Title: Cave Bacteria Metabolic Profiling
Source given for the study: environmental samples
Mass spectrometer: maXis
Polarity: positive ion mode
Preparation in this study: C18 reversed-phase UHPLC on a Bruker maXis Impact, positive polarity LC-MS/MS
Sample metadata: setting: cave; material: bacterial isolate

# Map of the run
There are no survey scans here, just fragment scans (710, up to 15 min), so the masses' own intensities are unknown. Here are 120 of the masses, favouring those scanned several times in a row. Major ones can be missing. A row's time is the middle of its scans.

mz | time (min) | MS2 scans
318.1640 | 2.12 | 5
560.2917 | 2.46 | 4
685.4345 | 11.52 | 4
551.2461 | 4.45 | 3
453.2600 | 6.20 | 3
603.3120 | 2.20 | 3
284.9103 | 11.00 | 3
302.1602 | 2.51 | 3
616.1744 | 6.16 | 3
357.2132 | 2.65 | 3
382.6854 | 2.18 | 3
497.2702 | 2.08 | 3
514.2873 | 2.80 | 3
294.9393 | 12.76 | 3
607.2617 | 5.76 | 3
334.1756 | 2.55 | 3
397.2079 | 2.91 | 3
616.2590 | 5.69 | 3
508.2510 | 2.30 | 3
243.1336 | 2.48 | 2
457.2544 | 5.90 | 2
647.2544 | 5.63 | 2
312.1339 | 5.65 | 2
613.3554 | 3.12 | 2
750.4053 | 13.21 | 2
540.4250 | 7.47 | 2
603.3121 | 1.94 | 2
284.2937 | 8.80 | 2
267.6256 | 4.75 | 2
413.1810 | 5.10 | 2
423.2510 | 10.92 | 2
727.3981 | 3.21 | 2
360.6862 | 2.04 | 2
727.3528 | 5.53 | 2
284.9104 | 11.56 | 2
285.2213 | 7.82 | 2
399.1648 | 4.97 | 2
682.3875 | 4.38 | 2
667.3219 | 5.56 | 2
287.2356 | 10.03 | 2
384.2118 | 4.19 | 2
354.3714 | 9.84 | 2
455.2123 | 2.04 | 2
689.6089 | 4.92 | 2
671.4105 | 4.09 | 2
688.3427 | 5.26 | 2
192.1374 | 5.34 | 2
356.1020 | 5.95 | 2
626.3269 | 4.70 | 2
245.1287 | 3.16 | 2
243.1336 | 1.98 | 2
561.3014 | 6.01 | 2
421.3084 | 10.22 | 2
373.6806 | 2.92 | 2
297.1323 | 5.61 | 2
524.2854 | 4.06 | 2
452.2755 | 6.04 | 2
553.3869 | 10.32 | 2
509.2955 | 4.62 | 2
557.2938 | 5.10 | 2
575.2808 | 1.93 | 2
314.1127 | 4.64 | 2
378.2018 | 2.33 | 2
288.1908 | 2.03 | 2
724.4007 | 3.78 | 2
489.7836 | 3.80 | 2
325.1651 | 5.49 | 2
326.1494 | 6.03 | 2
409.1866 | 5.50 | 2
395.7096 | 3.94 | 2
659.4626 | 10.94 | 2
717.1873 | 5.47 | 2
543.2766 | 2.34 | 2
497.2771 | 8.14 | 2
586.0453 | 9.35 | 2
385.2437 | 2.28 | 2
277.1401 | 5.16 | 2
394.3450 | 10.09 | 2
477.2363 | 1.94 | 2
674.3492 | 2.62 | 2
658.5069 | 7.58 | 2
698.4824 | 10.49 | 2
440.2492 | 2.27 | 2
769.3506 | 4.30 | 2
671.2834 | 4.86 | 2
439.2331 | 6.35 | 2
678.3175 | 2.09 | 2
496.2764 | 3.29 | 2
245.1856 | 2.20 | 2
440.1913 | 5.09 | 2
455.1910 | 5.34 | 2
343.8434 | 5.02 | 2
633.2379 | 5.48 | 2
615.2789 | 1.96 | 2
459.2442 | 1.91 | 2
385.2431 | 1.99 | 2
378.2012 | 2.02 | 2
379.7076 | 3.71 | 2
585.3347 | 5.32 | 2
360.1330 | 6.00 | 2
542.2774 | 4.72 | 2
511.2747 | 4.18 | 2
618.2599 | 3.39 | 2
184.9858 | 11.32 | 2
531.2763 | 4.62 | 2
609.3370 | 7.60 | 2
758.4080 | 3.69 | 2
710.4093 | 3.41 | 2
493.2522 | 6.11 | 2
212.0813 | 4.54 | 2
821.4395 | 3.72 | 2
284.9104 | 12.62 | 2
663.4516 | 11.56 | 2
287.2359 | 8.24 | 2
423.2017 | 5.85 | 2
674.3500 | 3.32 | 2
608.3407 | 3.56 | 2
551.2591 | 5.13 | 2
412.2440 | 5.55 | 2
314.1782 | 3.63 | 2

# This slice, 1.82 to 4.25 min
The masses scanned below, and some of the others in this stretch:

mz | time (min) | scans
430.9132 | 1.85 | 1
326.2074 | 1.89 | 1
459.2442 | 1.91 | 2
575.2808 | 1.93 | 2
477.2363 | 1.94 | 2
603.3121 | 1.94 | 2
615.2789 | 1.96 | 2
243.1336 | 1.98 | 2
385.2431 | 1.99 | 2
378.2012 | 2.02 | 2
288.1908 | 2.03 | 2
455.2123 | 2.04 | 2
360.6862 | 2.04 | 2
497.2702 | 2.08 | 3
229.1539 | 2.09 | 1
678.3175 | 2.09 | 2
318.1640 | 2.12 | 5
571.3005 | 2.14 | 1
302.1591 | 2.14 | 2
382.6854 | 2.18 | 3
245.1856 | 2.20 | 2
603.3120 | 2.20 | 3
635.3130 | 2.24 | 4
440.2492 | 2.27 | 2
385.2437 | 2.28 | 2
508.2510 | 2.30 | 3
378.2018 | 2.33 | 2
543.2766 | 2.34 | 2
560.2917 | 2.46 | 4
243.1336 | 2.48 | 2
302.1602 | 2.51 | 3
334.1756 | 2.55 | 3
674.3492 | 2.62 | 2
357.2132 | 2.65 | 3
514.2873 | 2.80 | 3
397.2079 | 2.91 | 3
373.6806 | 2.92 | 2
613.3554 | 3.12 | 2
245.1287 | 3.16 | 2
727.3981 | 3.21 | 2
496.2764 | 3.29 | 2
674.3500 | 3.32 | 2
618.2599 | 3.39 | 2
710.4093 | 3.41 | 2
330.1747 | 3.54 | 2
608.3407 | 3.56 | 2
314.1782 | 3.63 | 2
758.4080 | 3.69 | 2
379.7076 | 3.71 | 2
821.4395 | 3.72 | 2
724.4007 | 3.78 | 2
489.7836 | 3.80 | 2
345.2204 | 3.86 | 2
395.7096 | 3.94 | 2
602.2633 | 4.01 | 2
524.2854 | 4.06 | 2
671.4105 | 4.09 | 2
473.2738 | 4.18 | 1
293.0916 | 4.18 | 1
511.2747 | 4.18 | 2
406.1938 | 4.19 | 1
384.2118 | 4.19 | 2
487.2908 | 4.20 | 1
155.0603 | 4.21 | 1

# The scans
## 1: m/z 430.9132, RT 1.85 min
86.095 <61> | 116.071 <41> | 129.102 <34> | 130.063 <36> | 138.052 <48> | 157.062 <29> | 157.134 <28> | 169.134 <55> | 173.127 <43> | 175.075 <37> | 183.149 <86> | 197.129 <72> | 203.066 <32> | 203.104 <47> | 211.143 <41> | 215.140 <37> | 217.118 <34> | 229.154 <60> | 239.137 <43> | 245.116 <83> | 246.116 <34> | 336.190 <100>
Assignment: Small ions: 116.071 C5H10NO2+, 86.095 C5H12N+.

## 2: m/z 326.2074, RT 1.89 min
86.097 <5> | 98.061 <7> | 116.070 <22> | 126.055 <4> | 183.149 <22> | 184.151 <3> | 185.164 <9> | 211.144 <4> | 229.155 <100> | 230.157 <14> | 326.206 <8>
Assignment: C16H28N3O4+; most likely C16H27N3O4 as [M+H]+. No structure assigned. (p = 0.96). Class: Polypeptides.
Peaks: 326.206: C16H28N3O4+ precursor; 229.155: C11H21N2O3+; 185.164: C10H21N2O+; 183.149: C10H19N2O+; 116.070: C5H10NO2+; 98.061: C5H8NO+; 86.097: C5H12N+
Candidates for C16H27N3O4 [M+H]+, with the chance of each: Pro-Ile-Pro, CCC(C)C(NC(=O)C1CCCN1)C(=O)N1CCCC1C(=O)O 0.20; Pro-Pro-Ile, CCC(C)C(NC(=O)C1CCCN1C(=O)C1CCCN1)C(=O)O 0.11; Pro-Leu-Pro, CC(C)CC(NC(=O)C1CCCN1)C(=O)N1CCCC1C(=O)O 0.08; Pro-Pro-Leu, CC(C)CC(NC(=O)C1CCCN1C(=O)C1CCCN1)C(=O)O 0.05; something else 0.56

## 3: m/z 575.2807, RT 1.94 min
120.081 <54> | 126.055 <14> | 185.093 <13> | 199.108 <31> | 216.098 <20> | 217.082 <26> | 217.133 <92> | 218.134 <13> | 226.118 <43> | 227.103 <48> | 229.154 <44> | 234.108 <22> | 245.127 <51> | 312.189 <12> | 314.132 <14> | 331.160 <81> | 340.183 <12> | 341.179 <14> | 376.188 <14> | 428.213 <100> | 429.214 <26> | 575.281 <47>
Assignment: Likely NC(=O)CCC(NC(=O)C1CCCN1C(=O)C1CCCN1C(=O)C(N)Cc1ccccc1)C(=O)NC(CO)C(=O)O or a close isomer (C27H38N6O8, [M+H]+). (p = 0.73).
Peaks: 575.281: C27H39N6O8+ precursor; 234.108: C8H16N3O5+; 229.154: C11H21N2O3+; 226.118: C10H16N3O3+; 217.133: C13H17N2O+; 216.098: C8H14N3O4+; 199.108: C9H15N2O3+; 185.093: C8H13N2O3+; 126.055: C6H8NO2+; 120.081: C8H10N+

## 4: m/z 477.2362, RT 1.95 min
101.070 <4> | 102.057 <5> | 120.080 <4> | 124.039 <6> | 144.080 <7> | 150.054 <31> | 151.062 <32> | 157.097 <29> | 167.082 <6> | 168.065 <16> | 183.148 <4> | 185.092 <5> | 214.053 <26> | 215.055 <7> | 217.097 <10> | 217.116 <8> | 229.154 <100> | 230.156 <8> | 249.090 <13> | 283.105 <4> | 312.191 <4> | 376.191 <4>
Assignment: C20H37N4O7S+; most likely C20H36N4O7S as [M+H]+. No structure assigned. (p = 0.89).
Peaks: 312.191: C15H26N3O4+; 229.154: C11H21N2O3+; 217.097: C12H13N2O2+; 214.053: C9H12NO3S+; 185.092: C8H13N2O3+; 168.065: C8H10NO3+; 167.082: C8H11N2O2+; 157.097: C7H13N2O2+; 151.062: C6H7N4O+; 150.054: C8H8NO2+; 144.080: C10H10N+; 124.039: C6H6NO2+; 102.057: C4H8NO2+; 101.070: C4H9N2O+
Candidates for C20H36N4O7S [M+H]+, with the chance of each: CCC(C)C(NC(=O)C1CCCN1C(=O)C(CCS(C)=O)NC(=O)C(N)C(C)O)C(=O)O (in silico) 0.08; CC(C)CC(NC(=O)C1CCCN1C(=O)C(CCS(C)=O)NC(=O)C(N)C(C)O)C(=O)O (in silico) 0.03; something else 0.89

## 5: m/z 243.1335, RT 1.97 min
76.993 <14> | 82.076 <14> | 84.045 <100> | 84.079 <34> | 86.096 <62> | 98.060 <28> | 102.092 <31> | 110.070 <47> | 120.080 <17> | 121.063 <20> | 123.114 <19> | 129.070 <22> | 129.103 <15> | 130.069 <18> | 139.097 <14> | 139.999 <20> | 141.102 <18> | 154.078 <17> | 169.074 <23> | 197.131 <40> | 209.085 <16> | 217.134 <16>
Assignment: Ion formula probably C11H19N2O4+.

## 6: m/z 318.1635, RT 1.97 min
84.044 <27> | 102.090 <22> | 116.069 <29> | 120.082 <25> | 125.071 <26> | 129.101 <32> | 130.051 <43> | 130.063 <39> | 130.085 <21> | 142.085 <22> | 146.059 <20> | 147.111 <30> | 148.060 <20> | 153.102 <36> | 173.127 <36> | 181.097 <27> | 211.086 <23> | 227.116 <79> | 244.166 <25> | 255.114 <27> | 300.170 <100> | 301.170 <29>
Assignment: Neutral losses: C2H2O3 to 244.166. Small ions: 147.111 C6H15N2O2+, 116.069 C5H10NO2+.

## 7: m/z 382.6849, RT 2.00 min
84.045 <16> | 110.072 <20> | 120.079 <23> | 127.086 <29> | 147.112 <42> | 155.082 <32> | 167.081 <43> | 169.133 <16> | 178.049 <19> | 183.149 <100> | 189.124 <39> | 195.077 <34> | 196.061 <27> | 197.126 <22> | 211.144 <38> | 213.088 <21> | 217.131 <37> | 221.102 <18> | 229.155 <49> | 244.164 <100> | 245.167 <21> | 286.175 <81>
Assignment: Unassigned.

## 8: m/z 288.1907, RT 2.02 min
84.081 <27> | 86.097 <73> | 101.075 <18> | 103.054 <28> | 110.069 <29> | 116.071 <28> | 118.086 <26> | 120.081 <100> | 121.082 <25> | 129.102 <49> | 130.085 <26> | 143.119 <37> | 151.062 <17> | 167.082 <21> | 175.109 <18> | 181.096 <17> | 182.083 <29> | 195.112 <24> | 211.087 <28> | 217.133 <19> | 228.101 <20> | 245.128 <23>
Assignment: C13H26N3O4+; most likely C13H25N3O4 as [M+H]+. No structure assigned. A better scan would help confirm this. (p = 0.83).
Peaks: 217.133: C13H17N2O+; 195.112: C10H15N2O2+; 175.109: C7H15N2O3+; 143.119: C7H15N2O+; 130.085: C6H12NO2+; 129.102: C6H13N2O+; 120.081: C8H10N+; 118.086: C5H12NO2+; 116.071: C5H10NO2+; 103.054: C8H7+; 86.097: C5H12N+; 84.081: C5H10N+
Candidates for C13H25N3O4 [M+H]+, with the chance of each: Leu-Gly-Val, CC(C)CC(N)C(=O)NCC(=O)NC(C(=O)O)C(C)C 0.22; Ile-Gly-Val, CCC(C)C(N)C(=O)NCC(=O)NC(C(=O)O)C(C)C 0.14; something else 0.64

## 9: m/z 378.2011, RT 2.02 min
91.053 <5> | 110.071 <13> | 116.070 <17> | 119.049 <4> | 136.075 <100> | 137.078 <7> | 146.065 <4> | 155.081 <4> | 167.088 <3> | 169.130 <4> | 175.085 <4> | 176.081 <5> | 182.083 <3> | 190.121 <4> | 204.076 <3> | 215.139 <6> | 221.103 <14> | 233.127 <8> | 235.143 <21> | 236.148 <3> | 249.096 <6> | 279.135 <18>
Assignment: Likely Tyr-Val-Pro, CC(C)C(NC(=O)C(N)Cc1ccc(O)cc1)C(=O)N1CCCC1C(=O)O or a close isomer (C19H27N3O5, [M+H]+). (p = 0.74). Class: Carboxylic acids and derivatives.
Peaks: 279.135: C14H19N2O4+; 235.143: C13H19N2O2+; 233.127: C13H17N2O2+; 215.139: C10H19N2O3+; 176.081: C9H10N3O+; 155.081: C7H11N2O2+; 136.075: C8H10NO+; 119.049: C8H7O+; 116.070: C5H10NO2+; 110.071: C5H8N3+; 91.053: C7H7+

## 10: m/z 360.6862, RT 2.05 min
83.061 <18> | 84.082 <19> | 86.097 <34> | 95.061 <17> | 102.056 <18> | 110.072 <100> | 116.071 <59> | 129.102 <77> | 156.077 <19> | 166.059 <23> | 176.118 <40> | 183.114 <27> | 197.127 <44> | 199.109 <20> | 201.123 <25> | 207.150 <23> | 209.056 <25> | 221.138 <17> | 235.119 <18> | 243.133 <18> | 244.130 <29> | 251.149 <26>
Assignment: Small ions: 116.071 C5H10NO2+, 102.056 C4H8NO2+, 95.061 C5H7N2+, 86.097 C5H12N+, 84.082 C5H10N+.

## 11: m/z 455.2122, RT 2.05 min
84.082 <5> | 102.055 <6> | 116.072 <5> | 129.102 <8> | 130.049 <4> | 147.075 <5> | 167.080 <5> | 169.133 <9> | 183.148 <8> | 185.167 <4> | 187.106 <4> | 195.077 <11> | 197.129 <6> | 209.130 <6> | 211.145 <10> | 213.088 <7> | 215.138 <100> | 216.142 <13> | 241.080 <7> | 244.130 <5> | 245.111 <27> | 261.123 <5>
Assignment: C20H31N4O8+; most likely C20H30N4O8 as [M+H]+. No structure assigned. (p = 0.88).
Peaks: 261.123: C14H17N2O3+; 244.130: C10H18N3O4+; 215.138: C10H19N2O3+; 213.088: C9H13N2O4+; 211.145: C11H19N2O2+; 209.130: C11H17N2O2+; 197.129: C10H17N2O2+; 195.077: C9H11N2O3+; 187.106: C8H15N2O3+; 185.167: C10H21N2O+; 183.148: C10H19N2O+; 169.133: C9H17N2O+; 130.049: C5H8NO3+; 129.102: C6H13N2O+; 116.072: C5H10NO2+; 102.055: C4H8NO2+; 84.082: C5H10N+
Candidates for C20H30N4O8 [M+H]+, with the chance of each: CC(C)C(NC(=O)C1CCCN1C(=O)C(CCC(=O)O)NC(=O)C1CCC(=O)N1)C(=O)O (in silico) 0.16; something else 0.84

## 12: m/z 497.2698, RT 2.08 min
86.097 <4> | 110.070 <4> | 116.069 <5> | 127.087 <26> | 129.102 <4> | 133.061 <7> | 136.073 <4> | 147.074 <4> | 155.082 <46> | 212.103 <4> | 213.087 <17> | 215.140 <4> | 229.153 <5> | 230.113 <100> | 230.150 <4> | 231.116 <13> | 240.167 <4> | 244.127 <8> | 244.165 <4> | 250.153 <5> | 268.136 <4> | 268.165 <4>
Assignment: [M+H]+ of C22H36N6O7; a weak lead is CCC(C)C(NC(=O)C1CCCN1C(=O)CN)C(=O)N1CCCC1C(=O)NC(CC(N)=O)C(=O)O or something close to it. (p = 0.52).
Peaks: 268.136: C17H18NO2+; 244.165: C11H22N3O3+; 230.150: C10H20N3O3+; 230.113: C9H16N3O4+; 229.153: C11H21N2O3+; 215.140: C10H19N2O3+; 155.082: C7H11N2O2+; 133.061: C4H9N2O3+; 127.087: C6H11N2O+; 86.097: C5H12N+

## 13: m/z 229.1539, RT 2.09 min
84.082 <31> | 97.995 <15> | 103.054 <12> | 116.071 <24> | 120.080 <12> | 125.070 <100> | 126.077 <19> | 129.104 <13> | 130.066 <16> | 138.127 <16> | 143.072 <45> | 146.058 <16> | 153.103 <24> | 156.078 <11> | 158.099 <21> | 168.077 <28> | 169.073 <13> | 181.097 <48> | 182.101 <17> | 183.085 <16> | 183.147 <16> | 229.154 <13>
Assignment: Ion formula probably C11H21N2O3+. A better scan would help confirm this. (p = 0.76).
Peaks: 229.154: C11H21N2O3+ precursor; 181.097: C9H13N2O2+; 153.103: C8H13N2O+; 138.127: C9H16N+; 130.066: C9H8N+; 125.070: C6H9N2O+; 120.080: C8H10N+; 116.071: C5H10NO2+; 103.054: C8H7+; 84.082: C5H10N+

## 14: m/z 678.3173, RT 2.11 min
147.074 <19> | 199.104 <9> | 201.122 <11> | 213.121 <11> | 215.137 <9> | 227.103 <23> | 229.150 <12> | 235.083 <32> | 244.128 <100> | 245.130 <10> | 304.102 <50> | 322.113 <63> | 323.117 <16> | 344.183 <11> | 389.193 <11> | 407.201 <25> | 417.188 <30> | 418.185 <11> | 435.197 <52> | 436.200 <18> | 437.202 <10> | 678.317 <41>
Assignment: Ion formula probably C29H44N9O10+. (p = 0.61)

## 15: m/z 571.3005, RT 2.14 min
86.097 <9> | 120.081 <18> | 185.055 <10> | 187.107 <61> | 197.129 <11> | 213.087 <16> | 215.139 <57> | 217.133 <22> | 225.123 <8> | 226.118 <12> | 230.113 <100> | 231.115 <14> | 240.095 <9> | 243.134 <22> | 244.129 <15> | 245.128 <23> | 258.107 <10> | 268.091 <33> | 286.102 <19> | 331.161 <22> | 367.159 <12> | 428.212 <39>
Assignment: Small ions: 86.097 C5H12N+.

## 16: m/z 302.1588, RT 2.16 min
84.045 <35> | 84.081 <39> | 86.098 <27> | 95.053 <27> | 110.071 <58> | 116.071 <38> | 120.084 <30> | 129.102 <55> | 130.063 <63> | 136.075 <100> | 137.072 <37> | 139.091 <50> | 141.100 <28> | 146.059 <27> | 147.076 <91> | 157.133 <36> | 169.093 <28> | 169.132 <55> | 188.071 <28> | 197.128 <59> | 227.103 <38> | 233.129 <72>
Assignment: Small ions: 116.071 C5H10NO2+, 86.098 C5H12N+, 84.081 C5H10N+.

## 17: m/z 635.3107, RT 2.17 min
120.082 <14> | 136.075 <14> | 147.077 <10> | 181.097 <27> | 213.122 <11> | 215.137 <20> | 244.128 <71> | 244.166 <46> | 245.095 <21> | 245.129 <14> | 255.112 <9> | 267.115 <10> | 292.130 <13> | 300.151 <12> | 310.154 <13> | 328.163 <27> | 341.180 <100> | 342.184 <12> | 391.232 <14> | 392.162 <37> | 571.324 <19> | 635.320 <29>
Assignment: Formula candidates: C39H43N2O6+ 0.17.

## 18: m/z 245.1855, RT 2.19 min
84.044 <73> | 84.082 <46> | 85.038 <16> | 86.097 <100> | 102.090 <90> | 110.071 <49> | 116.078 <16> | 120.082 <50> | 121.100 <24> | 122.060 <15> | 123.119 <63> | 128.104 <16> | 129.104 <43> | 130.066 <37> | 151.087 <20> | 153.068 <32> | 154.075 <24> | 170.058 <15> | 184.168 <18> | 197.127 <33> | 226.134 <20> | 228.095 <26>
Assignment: C12H25N2O3+; most likely C12H24N2O3 as [M+H]+. No structure assigned. A better scan would help confirm this. (p = 0.74).
Peaks: 197.127: C10H17N2O2+; 184.168: C11H22NO+; 130.066: C9H8N+; 129.104: C6H13N2O+; 123.119: C9H15+; 122.060: C7H8NO+; 121.100: C9H13+; 120.082: C8H10N+; 102.090: C5H12NO+; 86.097: C5H12N+; 85.038: C3H5N2O+; 84.082: C5H10N+; 84.044: C4H6NO+

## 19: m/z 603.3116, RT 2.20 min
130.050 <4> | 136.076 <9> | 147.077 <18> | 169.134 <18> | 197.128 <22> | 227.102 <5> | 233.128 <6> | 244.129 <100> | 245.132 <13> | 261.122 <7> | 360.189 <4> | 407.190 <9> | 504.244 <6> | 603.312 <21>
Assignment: [M+H]+ of C29H42N6O8; a weak lead is CC(C)C(N)C(=O)N1CCCC1C(=O)NC(Cc1ccc(O)cc1)C(=O)N1CCCC1C(=O)NC(CCC(N)=O)C(=O)O or something close to it. (p = 0.70). Class: Polypeptides. A better scan would help confirm this.
Peaks: 504.244: C24H34N5O7+; 244.129: C10H18N3O4+; 233.128: C13H17N2O2+; 197.128: C10H17N2O2+; 169.134: C9H17N2O+; 147.077: C5H11N2O3+; 136.076: C8H10NO+; 130.050: C5H8NO3+

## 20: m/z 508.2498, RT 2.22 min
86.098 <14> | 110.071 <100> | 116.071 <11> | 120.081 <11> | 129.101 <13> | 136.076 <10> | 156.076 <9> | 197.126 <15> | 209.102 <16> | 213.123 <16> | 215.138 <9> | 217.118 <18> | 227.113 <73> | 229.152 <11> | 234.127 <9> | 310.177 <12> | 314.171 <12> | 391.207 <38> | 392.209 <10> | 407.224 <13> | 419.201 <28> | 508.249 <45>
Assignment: C22H34N7O7+; most likely C22H33N7O7 as [M+H]+. No structure assigned. A better scan would help confirm this. (p = 0.82).
Peaks: 508.249: C22H34N7O7+ precursor; 419.201: C19H27N6O5+; 391.207: C18H27N6O4+; 234.127: C17H16N+; 215.138: C10H19N2O3+; 213.123: C10H17N2O3+; 156.076: C6H10N3O2+; 136.076: C8H10NO+; 129.101: C6H13N2O+; 120.081: C8H10N+; 116.071: C5H10NO2+; 110.071: C5H8N3+; 86.098: C5H12N+

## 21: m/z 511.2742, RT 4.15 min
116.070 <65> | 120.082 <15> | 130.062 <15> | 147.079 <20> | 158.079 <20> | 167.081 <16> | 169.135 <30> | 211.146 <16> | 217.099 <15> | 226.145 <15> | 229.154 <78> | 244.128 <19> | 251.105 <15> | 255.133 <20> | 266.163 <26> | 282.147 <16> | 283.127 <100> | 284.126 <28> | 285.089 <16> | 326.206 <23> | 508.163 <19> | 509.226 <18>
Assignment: Ion formula probably C24H39N4O8+. A better scan would help confirm this. (p = 0.71).
Peaks: 326.206: C16H28N3O4+; 284.126: C12H18N3O5+; 282.147: C13H20N3O4+; 244.128: C10H18N3O4+; 229.154: C11H21N2O3+; 226.145: C12H20NO3+; 169.135: C9H17N2O+; 167.081: C8H11N2O2+; 130.062: C4H8N3O2+; 120.082: C8H10N+; 116.070: C5H10NO2+

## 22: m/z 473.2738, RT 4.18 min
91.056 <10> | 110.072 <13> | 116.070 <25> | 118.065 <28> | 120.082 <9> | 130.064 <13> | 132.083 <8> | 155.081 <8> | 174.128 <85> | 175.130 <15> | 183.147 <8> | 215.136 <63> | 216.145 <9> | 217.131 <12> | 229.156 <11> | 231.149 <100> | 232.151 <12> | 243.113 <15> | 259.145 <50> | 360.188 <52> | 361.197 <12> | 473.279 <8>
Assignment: Small ions: 116.070 C5H10NO2+.

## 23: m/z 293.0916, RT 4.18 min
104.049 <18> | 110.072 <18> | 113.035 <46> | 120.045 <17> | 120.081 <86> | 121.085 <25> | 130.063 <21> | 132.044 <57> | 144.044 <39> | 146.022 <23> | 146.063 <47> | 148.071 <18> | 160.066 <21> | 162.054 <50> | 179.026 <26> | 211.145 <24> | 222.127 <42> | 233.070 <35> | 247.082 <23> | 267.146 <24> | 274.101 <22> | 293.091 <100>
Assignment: The ion is C17H13N2O3+. A better scan would help confirm this.

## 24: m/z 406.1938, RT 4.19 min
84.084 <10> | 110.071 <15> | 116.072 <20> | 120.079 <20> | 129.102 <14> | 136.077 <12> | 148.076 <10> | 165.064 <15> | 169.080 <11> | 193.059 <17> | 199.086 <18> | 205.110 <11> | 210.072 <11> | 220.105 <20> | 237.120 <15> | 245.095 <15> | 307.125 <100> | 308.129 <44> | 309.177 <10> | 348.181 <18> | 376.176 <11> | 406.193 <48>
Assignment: Small ions: 116.072 C5H10NO2+.

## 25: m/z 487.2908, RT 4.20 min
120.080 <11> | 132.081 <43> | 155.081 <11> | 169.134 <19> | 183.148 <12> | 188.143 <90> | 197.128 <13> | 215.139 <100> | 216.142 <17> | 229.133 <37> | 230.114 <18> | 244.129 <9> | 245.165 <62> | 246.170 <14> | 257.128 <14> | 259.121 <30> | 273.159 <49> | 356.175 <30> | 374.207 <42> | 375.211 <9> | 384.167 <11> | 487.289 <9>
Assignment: C26H39N4O5+; most likely C26H38N4O5 as [M+H]+. No structure assigned. (p = 0.74).
Peaks: 487.289: C26H39N4O5+ precursor; 356.175: C23H22N3O+; 245.165: C15H21N2O+; 244.129: C10H18N3O4+; 230.114: C9H16N3O4+; 229.133: C14H17N2O+; 215.139: C10H19N2O3+; 197.128: C10H17N2O2+; 188.143: C13H18N+; 183.148: C10H19N2O+; 169.134: C9H17N2O+; 155.081: C7H11N2O2+; 132.081: C9H10N+; 120.080: C8H10N+

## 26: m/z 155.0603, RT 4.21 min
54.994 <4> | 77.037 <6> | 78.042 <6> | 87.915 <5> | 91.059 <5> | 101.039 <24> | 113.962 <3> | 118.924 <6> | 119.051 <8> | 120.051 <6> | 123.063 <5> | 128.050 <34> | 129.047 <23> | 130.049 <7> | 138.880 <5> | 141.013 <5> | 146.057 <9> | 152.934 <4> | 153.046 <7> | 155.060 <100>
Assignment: C10H7N2+; most likely C10H6N2 as [M+H]+. No structure assigned. A better scan would help confirm this. (p = 0.77).
Peaks: 155.060: C10H7N2+ precursor; 129.047: C8H5N2+; 128.050: C9H6N+; 101.039: C8H5+; 77.037: C6H5+
Candidates for C10H6N2 [M+H]+, with the chance of each: 3,6-diazatricyclo[6.2.2.02,7]dodeca-1,3,5,7,9,11-hexaene, c1cnc2c3ccc(cc3)c2n1 0.11; something else 0.89

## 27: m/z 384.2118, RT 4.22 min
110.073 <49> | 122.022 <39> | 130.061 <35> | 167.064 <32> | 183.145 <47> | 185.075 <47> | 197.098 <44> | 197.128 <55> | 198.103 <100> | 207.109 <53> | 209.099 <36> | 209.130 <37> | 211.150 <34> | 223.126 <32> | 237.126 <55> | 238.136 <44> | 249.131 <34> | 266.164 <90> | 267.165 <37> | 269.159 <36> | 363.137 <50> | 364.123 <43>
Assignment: Formula candidates: C18H30N3O6+ 0.08.

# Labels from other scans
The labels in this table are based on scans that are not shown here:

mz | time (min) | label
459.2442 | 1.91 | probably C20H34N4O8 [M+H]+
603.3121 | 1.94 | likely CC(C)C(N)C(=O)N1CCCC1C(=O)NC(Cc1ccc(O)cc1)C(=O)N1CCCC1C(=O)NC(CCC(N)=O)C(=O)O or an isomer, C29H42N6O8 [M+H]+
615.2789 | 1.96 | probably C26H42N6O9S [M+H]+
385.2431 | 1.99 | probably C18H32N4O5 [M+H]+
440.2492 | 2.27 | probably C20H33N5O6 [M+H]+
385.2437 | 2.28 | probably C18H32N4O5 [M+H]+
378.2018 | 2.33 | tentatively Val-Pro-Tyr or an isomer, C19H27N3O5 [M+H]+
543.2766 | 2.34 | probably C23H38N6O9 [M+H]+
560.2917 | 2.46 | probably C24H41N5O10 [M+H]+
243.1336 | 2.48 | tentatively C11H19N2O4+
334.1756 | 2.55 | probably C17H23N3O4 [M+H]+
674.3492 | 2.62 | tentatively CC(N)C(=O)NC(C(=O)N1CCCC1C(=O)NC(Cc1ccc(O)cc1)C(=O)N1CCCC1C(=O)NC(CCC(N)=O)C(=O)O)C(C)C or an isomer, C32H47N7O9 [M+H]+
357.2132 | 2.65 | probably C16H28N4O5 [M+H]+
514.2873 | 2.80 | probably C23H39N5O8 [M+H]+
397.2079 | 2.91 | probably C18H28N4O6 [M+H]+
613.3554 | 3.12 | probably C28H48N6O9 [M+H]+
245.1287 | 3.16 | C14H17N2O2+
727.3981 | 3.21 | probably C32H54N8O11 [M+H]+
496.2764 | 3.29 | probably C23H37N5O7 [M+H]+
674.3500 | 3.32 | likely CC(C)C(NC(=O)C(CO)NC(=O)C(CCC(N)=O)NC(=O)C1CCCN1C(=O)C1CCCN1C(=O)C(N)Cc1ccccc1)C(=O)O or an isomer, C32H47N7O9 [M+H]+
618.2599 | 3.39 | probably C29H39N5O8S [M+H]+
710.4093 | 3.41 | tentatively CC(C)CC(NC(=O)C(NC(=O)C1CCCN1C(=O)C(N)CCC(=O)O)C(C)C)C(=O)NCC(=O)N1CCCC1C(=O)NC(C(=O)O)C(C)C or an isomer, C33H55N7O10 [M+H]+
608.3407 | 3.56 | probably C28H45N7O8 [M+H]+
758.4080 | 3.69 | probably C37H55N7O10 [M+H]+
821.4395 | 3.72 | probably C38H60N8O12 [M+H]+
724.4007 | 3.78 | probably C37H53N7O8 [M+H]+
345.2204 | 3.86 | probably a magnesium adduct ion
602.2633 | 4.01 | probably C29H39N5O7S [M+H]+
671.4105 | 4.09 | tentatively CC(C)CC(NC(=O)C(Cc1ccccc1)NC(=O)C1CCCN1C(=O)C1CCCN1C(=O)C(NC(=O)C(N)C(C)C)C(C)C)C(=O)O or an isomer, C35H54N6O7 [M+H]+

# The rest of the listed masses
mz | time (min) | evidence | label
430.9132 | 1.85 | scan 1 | unknown
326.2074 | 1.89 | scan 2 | probably C16H27N3O4 [M+H]+
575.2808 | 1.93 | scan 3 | likely NC(=O)CCC(NC(=O)C1CCCN1C(=O)C1CCCN1C(=O)C(N)Cc1ccccc1)C(=O)NC(CO)C(=O)O or an isomer, C27H38N6O8 [M+H]+
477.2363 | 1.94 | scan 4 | probably C20H36N4O7S [M+H]+
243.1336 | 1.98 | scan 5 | tentatively C11H19N2O4+
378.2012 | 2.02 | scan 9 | likely Tyr-Val-Pro or an isomer, C19H27N3O5 [M+H]+
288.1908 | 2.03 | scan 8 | probably C13H25N3O4 [M+H]+
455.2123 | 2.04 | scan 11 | probably C20H30N4O8 [M+H]+
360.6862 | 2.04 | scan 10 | unknown
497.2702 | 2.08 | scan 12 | tentatively CCC(C)C(NC(=O)C1CCCN1C(=O)CN)C(=O)N1CCCC1C(=O)NC(CC(N)=O)C(=O)O or an isomer, C22H36N6O7 [M+H]+
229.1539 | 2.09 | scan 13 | tentatively C11H21N2O3+
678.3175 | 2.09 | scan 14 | tentatively C29H44N9O10+
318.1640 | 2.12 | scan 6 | unknown
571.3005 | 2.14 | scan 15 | unknown
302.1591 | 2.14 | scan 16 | unknown
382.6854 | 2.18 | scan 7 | unknown
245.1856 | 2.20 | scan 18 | probably C12H24N2O3 [M+H]+
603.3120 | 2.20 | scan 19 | tentatively CC(C)C(N)C(=O)N1CCCC1C(=O)NC(Cc1ccc(O)cc1)C(=O)N1CCCC1C(=O)NC(CCC(N)=O)C(=O)O or an isomer, C29H42N6O8 [M+H]+
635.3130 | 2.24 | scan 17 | unknown
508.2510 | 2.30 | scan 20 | probably C22H33N7O7 [M+H]+
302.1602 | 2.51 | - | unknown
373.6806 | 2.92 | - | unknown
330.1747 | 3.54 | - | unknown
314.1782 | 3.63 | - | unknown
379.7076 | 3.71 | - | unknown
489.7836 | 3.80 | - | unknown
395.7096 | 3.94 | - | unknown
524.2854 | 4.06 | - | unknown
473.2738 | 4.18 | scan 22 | unknown
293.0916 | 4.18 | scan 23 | probably C17H13N2O3+
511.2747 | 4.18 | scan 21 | tentatively C24H39N4O8+
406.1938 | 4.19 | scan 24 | unknown
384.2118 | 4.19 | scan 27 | unknown
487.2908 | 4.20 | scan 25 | probably C26H38N4O5 [M+H]+
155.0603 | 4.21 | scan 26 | probably C10H6N2 [M+H]+